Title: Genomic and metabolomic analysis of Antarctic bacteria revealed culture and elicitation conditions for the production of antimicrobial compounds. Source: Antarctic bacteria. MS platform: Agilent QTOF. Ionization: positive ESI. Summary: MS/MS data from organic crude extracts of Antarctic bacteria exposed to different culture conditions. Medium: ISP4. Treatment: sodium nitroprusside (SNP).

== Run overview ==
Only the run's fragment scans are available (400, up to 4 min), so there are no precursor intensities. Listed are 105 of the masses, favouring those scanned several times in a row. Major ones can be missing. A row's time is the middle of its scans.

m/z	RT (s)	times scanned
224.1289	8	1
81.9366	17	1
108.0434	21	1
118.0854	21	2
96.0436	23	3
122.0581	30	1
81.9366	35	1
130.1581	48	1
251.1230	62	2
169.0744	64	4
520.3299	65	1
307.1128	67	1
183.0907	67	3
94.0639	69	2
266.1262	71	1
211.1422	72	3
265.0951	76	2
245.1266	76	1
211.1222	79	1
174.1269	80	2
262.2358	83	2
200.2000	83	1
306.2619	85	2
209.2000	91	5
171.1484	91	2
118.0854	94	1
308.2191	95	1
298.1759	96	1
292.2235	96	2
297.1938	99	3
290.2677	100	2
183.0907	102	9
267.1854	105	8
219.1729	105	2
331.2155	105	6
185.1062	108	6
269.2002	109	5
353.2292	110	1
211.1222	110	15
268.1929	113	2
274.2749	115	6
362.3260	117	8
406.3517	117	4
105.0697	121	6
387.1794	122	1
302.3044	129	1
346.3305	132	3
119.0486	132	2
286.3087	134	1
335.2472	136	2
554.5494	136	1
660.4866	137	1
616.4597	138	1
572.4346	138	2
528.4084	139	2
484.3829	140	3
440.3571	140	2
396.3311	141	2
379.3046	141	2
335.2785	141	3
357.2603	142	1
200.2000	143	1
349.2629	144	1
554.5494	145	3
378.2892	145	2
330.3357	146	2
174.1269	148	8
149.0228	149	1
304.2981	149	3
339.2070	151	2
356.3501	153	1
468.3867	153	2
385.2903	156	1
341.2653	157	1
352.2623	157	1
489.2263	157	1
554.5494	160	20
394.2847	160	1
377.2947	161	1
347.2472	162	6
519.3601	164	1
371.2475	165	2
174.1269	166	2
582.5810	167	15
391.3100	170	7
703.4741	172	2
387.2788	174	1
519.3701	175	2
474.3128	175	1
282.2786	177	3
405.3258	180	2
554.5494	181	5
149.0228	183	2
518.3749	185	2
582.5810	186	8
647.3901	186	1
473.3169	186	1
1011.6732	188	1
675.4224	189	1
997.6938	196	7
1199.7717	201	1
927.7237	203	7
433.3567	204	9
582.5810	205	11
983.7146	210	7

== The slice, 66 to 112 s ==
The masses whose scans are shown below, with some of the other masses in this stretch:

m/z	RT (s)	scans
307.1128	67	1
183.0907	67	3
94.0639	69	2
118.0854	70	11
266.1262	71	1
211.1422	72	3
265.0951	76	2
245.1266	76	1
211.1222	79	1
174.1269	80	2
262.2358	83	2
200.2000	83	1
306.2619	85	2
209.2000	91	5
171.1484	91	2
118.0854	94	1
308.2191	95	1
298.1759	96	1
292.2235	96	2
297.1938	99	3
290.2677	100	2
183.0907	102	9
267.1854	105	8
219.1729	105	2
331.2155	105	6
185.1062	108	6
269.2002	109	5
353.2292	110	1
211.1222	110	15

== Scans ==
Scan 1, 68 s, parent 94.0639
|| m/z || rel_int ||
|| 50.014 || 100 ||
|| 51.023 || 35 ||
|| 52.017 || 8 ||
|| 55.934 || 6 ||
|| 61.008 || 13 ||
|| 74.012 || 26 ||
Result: Composition C6H8N+; not identified further. Likely class: Benzene and substituted derivatives.
Peak assignments:
- 51.023 = C4H3+ (C2H5N lost)

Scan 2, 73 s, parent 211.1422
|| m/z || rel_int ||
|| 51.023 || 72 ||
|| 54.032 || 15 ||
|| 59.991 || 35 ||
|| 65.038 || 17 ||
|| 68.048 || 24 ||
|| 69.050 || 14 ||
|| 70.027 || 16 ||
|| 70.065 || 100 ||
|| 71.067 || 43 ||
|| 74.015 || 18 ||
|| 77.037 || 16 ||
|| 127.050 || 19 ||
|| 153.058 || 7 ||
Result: Likely formula C11H18N2O2 ([M+H]+, ion C11H19N2O2+). Likely class: Carboxylic acids and derivatives.
Peak assignments:
- 51.023 = C4H3+
- 65.038 = C5H5+
- 68.048 = C4H6N+
- 70.027 = C3H4NO+
- 70.065 = C4H8N+
- 77.037 = C6H5+
- 127.050 = C5H7N2O2+ (C6H12 lost)
Possible structures for C11H18N2O2 [M+H]+ (probability):
- Cyclo(proline-leucine), CC(C)CC1NC(=O)C2CCCN2C1=O: 0.49
- something else: 0.51

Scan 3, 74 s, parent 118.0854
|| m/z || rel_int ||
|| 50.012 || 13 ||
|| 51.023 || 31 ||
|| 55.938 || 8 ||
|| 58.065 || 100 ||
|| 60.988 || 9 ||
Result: Composition C5H12NO2+; not identified further.
Peak assignments:
- 51.023 = C4H3+
- 58.065 = C3H8N+ (C2H4O2 lost)

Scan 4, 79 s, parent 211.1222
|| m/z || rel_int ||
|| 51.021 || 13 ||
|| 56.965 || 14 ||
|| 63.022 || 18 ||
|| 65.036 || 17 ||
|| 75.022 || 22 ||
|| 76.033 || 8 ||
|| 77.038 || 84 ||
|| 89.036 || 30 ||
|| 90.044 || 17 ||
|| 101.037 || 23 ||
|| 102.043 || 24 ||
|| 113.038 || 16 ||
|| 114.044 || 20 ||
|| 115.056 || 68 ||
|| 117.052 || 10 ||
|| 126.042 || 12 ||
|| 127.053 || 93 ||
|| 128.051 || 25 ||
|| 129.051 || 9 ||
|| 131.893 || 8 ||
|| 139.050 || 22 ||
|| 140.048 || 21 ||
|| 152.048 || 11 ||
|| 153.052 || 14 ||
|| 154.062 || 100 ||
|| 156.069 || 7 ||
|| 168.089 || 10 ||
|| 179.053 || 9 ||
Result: Likely formula C14H14N2 ([M+H]+, ion C14H15N2+). Much of the strong signal is not assigned to this ion.

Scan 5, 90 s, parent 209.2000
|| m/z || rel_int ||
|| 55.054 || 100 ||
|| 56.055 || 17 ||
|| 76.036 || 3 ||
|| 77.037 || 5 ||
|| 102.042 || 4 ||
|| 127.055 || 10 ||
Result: Composition C13H25N2+; not identified further.
Peak assignments:
- 55.054 = C4H7+
- 77.037 = C6H5+
Possible structures for C13H24N2 [M+H]+ (probability):
- N,N'-dicyclohexylmethanimidamide, C(=NC1CCCCC1)NC1CCCCC1: 0.14
- something else: 0.86

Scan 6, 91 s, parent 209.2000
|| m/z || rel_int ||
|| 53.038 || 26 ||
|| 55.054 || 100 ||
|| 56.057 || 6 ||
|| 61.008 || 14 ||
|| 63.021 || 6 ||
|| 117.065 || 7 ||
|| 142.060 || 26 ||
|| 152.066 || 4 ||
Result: Composition C13H25N2+; not identified further.
Peak assignments:
- 53.038 = C4H5+
- 55.054 = C4H7+
- 63.021 = C5H3+
Possible structures for C13H24N2 [M+H]+ (probability):
- N,N'-dicyclohexylmethanimidamide, C(=NC1CCCCC1)NC1CCCCC1: 0.14
- something else: 0.86

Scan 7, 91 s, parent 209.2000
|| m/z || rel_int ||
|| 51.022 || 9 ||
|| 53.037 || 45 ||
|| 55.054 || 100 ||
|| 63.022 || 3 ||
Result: Composition C13H25N2+; not identified further.
Peak assignments:
- 51.022 = C4H3+
- 53.037 = C4H5+
- 55.054 = C4H7+
Possible structures for C13H24N2 [M+H]+ (probability):
- N,N'-dicyclohexylmethanimidamide, C(=NC1CCCCC1)NC1CCCCC1: 0.12
- something else: 0.88

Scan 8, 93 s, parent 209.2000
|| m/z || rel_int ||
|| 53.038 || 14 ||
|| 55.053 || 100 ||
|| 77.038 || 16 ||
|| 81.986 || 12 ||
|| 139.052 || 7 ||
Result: Composition C13H25N2+; not identified further.
Peak assignments:
- 53.038 = C4H5+
- 55.053 = C4H7+
- 77.038 = C6H5+

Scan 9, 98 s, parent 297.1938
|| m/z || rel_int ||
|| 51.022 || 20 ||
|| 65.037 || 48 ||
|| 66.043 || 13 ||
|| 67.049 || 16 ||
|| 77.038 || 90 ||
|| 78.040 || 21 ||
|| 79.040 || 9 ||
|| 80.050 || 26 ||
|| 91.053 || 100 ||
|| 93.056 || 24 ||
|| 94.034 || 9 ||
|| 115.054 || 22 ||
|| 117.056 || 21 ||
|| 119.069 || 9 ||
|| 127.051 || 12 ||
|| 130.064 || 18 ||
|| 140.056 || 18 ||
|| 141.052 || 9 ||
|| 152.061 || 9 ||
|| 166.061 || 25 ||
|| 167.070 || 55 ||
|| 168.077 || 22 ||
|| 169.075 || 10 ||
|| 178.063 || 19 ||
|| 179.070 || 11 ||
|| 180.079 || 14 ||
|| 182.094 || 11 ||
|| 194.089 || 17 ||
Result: Likely formula C19H24N2O ([M+H]+, ion C19H25N2O+).
Peak assignments:
- 51.022 = C4H3+
- 65.037 = C5H5+
- 77.038 = C6H5+
- 80.050 = C5H6N+
- 91.053 = C7H7+
- 115.054 = C9H7+
- 130.064 = C9H8N+
- 180.079 = C13H10N+
- 182.094 = C13H12N+

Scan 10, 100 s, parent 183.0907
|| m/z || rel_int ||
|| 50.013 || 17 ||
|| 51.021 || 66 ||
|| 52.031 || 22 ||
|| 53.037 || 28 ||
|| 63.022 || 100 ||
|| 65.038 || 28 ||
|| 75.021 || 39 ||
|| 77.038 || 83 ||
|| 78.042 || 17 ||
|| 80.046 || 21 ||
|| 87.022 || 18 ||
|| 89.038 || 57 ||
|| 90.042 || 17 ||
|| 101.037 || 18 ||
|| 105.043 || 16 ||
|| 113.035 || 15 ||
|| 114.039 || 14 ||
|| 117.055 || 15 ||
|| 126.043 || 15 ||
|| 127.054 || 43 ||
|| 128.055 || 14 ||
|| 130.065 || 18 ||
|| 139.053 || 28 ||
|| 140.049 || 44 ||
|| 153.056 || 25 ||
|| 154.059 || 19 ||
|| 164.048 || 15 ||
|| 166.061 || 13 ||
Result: Likely formula C12H10N2 ([M+H]+, ion C12H11N2+).
Peak assignments:
- 51.021 = C4H3+
- 63.022 = C5H3+
- 65.038 = C5H5+
- 77.038 = C6H5+
- 89.038 = C7H5+ (C5H6N2 lost)
- 101.037 = C8H5+ (C4H6N2 lost)
- 105.043 = C6H5N2+ (C6H6 lost)
- 127.054 = C10H7+ (C2H4N2 lost)
- 130.065 = C9H8N+ (C3H3N lost)
- 139.053 = C11H7+ (CH4N2 lost)
- 140.049 = C10H6N+ (C2H5N lost)
Possible structures for C12H10N2 [M+H]+ (probability):
- 5,10-dihydrophenazine, c1ccc2c(c1)Nc1ccccc1N2: 0.07
- 9H-carbazol-3-amine, Nc1ccc2[nH]c3ccccc3c2c1: 0.05
- something else: 0.88

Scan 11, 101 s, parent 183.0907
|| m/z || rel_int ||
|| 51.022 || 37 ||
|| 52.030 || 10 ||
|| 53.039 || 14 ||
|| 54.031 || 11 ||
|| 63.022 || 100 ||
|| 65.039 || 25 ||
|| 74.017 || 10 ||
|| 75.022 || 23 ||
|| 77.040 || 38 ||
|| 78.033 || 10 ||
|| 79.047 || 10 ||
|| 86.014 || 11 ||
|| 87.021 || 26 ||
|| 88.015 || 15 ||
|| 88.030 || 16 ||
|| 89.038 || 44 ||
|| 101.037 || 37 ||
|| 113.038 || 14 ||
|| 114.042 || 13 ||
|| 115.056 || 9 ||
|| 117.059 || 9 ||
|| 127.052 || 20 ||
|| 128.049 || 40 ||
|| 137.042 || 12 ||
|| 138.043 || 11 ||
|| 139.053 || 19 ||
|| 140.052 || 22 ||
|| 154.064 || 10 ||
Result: Likely formula C12H10N2 ([M+H]+, ion C12H11N2+).
Peak assignments:
- 51.022 = C4H3+
- 53.039 = C4H5+
- 63.022 = C5H3+
- 65.039 = C5H5+
- 77.040 = C6H5+
- 78.033 = C5H4N+
- 89.038 = C7H5+ (C5H6N2 lost)
- 101.037 = C8H5+ (C4H6N2 lost)
- 113.038 = C9H5+ (C3H6N2 lost)
- 128.049 = C9H6N+ (C3H5N lost)
- 139.053 = C11H7+ (CH4N2 lost)
- 154.064 = C11H8N+ (CH3N lost)
Possible structures for C12H10N2 [M+H]+ (probability):
- 5,10-dihydrophenazine, c1ccc2c(c1)Nc1ccccc1N2: 0.07
- 9H-carbazol-3-amine, Nc1ccc2[nH]c3ccccc3c2c1: 0.05
- something else: 0.88

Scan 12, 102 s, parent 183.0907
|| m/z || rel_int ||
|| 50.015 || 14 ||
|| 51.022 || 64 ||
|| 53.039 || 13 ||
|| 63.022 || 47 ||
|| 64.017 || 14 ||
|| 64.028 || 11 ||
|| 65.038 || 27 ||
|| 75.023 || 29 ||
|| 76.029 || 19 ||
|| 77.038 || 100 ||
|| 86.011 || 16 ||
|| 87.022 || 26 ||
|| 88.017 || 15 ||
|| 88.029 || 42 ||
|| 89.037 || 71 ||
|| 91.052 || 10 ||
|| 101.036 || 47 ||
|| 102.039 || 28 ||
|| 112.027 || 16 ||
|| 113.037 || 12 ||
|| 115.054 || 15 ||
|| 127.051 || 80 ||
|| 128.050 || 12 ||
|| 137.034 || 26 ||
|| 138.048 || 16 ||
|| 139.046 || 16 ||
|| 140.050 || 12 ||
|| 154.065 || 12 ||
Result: Likely formula C12H10N2 ([M+H]+, ion C12H11N2+).
Peak assignments:
- 51.022 = C4H3+
- 53.039 = C4H5+
- 63.022 = C5H3+
- 64.017 = C4H2N+
- 65.038 = C5H5+
- 77.038 = C6H5+
- 89.037 = C7H5+ (C5H6N2 lost)
- 113.037 = C9H5+ (C3H6N2 lost)
- 115.054 = C9H7+ (C3H4N2 lost)
- 128.050 = C9H6N+ (C3H5N lost)
- 140.050 = C10H6N+ (C2H5N lost)
- 154.065 = C11H8N+ (CH3N lost)
Possible structures for C12H10N2 [M+H]+ (probability):
- 5,10-dihydrophenazine, c1ccc2c(c1)Nc1ccccc1N2: 0.20
- 9H-carbazol-3-amine, Nc1ccc2[nH]c3ccccc3c2c1: 0.05
- something else: 0.75

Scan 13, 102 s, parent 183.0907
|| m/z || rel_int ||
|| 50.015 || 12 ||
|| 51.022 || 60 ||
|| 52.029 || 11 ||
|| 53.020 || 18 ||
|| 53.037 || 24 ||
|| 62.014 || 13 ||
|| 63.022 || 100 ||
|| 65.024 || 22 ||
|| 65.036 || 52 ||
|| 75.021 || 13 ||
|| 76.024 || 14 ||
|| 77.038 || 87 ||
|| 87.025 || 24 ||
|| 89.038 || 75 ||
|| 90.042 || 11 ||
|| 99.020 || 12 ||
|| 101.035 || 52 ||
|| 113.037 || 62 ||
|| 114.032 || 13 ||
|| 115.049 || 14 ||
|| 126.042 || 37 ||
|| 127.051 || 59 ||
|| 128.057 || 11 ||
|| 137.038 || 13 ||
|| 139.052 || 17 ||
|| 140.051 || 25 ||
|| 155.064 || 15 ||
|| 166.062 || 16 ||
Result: Likely formula C12H10N2 ([M+H]+, ion C12H11N2+).
Peak assignments:
- 51.022 = C4H3+
- 53.037 = C4H5+
- 63.022 = C5H3+
- 77.038 = C6H5+
- 89.038 = C7H5+ (C5H6N2 lost)
- 113.037 = C9H5+ (C3H6N2 lost)
- 139.052 = C11H7+ (CH4N2 lost)

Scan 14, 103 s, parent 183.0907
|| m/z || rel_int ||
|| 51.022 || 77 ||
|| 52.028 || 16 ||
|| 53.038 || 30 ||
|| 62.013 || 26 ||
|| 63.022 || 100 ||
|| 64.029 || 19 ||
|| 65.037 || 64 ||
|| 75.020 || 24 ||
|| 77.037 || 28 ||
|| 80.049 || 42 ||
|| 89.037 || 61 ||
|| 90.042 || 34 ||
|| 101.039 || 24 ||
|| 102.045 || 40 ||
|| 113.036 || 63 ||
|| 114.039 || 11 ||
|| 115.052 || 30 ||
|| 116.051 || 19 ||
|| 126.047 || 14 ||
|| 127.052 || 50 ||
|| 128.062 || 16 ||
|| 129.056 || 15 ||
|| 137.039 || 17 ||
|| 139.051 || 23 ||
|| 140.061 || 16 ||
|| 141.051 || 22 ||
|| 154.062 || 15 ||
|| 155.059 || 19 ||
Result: Likely formula C12H10N2 ([M+H]+, ion C12H11N2+).
Peak assignments:
- 51.022 = C4H3+
- 53.038 = C4H5+
- 63.022 = C5H3+
- 77.037 = C6H5+
- 80.049 = C5H6N+
- 89.037 = C7H5+ (C5H6N2 lost)
- 101.039 = C8H5+ (C4H6N2 lost)
- 155.059 = C10H7N2+ (C2H4 lost)
Possible structures for C12H10N2 [M+H]+ (probability):
- 5,10-dihydrophenazine, c1ccc2c(c1)Nc1ccccc1N2: 0.07
- 9H-carbazol-3-amine, Nc1ccc2[nH]c3ccccc3c2c1: 0.05
- something else: 0.88

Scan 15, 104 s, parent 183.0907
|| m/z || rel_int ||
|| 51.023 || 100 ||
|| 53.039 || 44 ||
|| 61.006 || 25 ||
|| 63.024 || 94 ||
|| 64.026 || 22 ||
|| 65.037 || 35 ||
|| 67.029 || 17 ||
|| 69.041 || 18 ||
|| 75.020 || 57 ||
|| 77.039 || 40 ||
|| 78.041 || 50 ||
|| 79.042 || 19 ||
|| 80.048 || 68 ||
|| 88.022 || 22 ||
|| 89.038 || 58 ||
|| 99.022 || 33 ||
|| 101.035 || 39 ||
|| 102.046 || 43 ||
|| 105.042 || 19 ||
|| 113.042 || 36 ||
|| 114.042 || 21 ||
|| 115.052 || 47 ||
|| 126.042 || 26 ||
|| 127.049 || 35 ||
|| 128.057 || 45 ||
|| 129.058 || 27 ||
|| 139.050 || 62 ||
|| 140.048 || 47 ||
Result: Likely formula C12H10N2 ([M+H]+, ion C12H11N2+).
Peak assignments:
- 51.023 = C4H3+
- 53.039 = C4H5+
- 63.024 = C5H3+
- 65.037 = C5H5+
- 67.029 = C3H3N2+
- 77.039 = C6H5+
- 80.048 = C5H6N+
- 89.038 = C7H5+ (C5H6N2 lost)
- 140.048 = C10H6N+ (C2H5N lost)
Possible structures for C12H10N2 [M+H]+ (probability):
- 5,10-dihydrophenazine, c1ccc2c(c1)Nc1ccccc1N2: 0.10
- something else: 0.90

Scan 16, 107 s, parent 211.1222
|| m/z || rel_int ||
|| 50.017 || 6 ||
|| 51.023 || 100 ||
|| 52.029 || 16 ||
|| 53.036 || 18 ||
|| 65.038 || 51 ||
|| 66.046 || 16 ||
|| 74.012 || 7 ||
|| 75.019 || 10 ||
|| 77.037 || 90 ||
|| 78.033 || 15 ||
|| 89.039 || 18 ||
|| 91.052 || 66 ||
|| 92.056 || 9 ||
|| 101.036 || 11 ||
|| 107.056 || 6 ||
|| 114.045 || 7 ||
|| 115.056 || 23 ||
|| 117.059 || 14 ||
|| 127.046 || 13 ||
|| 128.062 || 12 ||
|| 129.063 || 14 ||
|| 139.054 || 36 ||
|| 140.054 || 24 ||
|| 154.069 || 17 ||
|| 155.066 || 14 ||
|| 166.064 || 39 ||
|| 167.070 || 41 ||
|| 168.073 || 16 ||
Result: Likely formula C14H14N2 ([M+H]+, ion C14H15N2+).
Peak assignments:
- 51.023 = C4H3+
- 65.038 = C5H5+
- 77.037 = C6H5+
- 78.033 = C5H4N+
- 89.039 = C7H5+
- 91.052 = C7H7+
- 139.054 = C11H7+ (C3H8N2 lost)
- 166.064 = C12H8N+ (C2H7N lost)
Possible structures for C14H14N2 [M+H]+ (probability):
- N,N-diphenylaziridin-1-amine, c1ccc(N(c2ccccc2)N2CC2)cc1: 0.07
- 2-ethenyl-1,1-diphenylhydrazine, C=CNN(c1ccccc1)c1ccccc1: 0.05
- something else: 0.88

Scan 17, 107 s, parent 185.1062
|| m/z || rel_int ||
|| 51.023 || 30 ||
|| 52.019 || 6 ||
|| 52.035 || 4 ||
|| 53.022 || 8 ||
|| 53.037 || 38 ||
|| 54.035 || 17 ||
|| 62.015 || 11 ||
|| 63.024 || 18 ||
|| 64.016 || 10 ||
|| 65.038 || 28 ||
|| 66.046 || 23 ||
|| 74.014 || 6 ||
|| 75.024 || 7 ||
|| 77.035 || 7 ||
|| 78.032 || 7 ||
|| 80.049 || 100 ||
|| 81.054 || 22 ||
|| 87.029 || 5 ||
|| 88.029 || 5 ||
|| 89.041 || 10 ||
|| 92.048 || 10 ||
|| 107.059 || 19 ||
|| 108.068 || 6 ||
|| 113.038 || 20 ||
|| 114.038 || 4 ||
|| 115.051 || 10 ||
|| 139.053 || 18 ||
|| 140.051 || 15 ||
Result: Likely formula C12H12N2 ([M+H]+, ion C12H13N2+).
Peak assignments:
- 51.023 = C4H3+
- 52.019 = C3H2N+
- 53.037 = C4H5+
- 54.035 = C3H4N+
- 63.024 = C5H3+
- 65.038 = C5H5+
- 78.032 = C5H4N+
- 80.049 = C5H6N+
- 92.048 = C6H6N+ (C6H7N lost)
- 107.059 = C6H7N2+ (C6H6 lost)
- 113.038 = C9H5+ (C3H8N2 lost)
- 139.053 = C11H7+ (CH6N2 lost)
- 140.051 = C10H6N+ (C2H7N lost)

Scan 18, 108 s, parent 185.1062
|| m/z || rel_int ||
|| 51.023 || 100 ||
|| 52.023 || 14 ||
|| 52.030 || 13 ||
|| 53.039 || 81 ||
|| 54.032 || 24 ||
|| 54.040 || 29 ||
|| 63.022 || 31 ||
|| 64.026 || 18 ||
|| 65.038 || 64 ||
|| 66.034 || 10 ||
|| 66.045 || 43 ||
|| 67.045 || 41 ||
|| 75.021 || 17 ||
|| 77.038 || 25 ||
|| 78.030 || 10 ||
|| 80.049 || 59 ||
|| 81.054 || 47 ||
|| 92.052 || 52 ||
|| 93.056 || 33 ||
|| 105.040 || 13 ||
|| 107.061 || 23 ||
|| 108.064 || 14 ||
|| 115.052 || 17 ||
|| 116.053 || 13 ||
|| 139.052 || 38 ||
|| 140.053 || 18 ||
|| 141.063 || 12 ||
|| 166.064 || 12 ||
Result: Likely formula C12H12N2 ([M+H]+, ion C12H13N2+).
Peak assignments:
- 51.023 = C4H3+
- 53.039 = C4H5+
- 54.032 = C3H4N+
- 63.022 = C5H3+
- 65.038 = C5H5+
- 66.034 = C4H4N+
- 77.038 = C6H5+
- 80.049 = C5H6N+
- 107.061 = C6H7N2+ (C6H6 lost)
- 139.052 = C11H7+ (CH6N2 lost)

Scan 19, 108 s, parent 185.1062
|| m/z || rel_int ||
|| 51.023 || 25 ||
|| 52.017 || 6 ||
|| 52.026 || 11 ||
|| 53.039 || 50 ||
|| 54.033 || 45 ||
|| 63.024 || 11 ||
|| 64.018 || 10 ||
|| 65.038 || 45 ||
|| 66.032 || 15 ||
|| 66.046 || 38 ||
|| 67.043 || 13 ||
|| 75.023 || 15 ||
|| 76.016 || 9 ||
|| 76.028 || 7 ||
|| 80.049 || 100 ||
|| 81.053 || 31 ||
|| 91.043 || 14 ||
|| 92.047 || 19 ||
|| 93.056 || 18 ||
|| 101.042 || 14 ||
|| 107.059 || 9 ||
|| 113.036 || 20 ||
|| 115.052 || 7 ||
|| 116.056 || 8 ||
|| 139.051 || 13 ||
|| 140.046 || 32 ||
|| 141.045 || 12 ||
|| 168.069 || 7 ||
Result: Likely formula C12H12N2 ([M+H]+, ion C12H13N2+).
Peak assignments:
- 51.023 = C4H3+
- 52.017 = C3H2N+
- 53.039 = C4H5+
- 54.033 = C3H4N+
- 63.024 = C5H3+
- 64.018 = C4H2N+
- 65.038 = C5H5+
- 80.049 = C5H6N+
- 107.059 = C6H7N2+ (C6H6 lost)
- 141.045 = C9H5N2+ (C3H8 lost)

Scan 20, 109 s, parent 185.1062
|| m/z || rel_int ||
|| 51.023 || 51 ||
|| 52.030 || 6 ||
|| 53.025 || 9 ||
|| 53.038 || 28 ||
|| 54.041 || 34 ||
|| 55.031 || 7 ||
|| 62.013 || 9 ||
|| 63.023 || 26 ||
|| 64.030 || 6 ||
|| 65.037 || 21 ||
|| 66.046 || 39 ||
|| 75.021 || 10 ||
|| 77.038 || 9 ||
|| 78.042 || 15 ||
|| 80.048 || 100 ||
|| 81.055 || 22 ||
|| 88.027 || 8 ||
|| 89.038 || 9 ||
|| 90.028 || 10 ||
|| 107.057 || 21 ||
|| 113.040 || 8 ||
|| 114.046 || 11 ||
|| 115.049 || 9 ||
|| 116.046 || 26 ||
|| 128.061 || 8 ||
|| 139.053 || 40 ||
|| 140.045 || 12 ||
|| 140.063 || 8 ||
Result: Likely formula C12H12N2 ([M+H]+, ion C12H13N2+).
Peak assignments:
- 51.023 = C4H3+
- 53.038 = C4H5+
- 63.023 = C5H3+
- 65.037 = C5H5+
- 77.038 = C6H5+
- 80.048 = C5H6N+
- 89.038 = C7H5+ (C5H8N2 lost)
- 113.040 = C9H5+ (C3H8N2 lost)
- 139.053 = C11H7+ (CH6N2 lost)

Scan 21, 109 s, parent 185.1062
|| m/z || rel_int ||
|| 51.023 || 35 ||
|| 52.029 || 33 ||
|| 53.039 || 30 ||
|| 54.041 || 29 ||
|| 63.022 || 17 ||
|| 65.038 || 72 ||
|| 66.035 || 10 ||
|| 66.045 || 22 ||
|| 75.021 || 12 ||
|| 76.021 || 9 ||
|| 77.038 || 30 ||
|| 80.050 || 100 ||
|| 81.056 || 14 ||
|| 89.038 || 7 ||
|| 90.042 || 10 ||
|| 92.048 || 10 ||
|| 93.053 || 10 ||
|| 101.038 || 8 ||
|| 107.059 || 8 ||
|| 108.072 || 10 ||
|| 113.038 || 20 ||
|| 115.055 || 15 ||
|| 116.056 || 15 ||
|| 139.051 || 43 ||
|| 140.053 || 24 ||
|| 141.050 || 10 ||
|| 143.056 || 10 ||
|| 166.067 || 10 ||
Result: Likely formula C12H12N2 ([M+H]+, ion C12H13N2+).
Peak assignments:
- 51.023 = C4H3+
- 53.039 = C4H5+
- 63.022 = C5H3+
- 65.038 = C5H5+
- 66.035 = C4H4N+
- 77.038 = C6H5+
- 80.050 = C5H6N+
- 89.038 = C7H5+ (C5H8N2 lost)
- 92.048 = C6H6N+ (C6H7N lost)
- 101.038 = C8H5+ (C4H8N2 lost)
- 107.059 = C6H7N2+ (C6H6 lost)
- 113.038 = C9H5+ (C3H8N2 lost)
- 115.055 = C9H7+ (C3H6N2 lost)

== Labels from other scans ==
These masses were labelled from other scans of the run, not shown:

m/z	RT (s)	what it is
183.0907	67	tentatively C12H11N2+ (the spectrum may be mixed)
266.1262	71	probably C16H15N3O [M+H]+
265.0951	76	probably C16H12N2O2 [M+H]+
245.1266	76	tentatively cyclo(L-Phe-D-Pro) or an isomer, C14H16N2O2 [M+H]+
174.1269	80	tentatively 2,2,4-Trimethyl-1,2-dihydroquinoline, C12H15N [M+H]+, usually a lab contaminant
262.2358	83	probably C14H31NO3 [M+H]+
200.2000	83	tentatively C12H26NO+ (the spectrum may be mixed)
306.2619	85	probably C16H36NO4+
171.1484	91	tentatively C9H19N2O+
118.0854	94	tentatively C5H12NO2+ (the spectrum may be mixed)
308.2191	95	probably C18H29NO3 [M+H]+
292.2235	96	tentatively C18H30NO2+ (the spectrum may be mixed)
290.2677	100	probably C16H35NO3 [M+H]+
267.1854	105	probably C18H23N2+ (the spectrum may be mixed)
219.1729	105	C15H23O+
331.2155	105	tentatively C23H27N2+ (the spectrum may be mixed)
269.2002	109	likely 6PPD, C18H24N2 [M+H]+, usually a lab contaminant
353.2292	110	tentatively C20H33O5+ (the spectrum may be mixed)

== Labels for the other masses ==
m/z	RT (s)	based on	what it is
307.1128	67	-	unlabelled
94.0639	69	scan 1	C6H8N+
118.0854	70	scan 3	C5H12NO2+
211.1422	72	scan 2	probably C11H18N2O2 [M+H]+
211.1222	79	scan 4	probably C14H14N2 [M+H]+ (the spectrum may be mixed)
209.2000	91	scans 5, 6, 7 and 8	C13H25N2+
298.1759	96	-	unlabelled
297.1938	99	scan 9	probably C19H24N2O [M+H]+
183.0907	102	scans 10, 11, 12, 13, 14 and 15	probably C12H10N2 [M+H]+
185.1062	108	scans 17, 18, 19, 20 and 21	probably C12H12N2 [M+H]+
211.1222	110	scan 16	probably C14H14N2 [M+H]+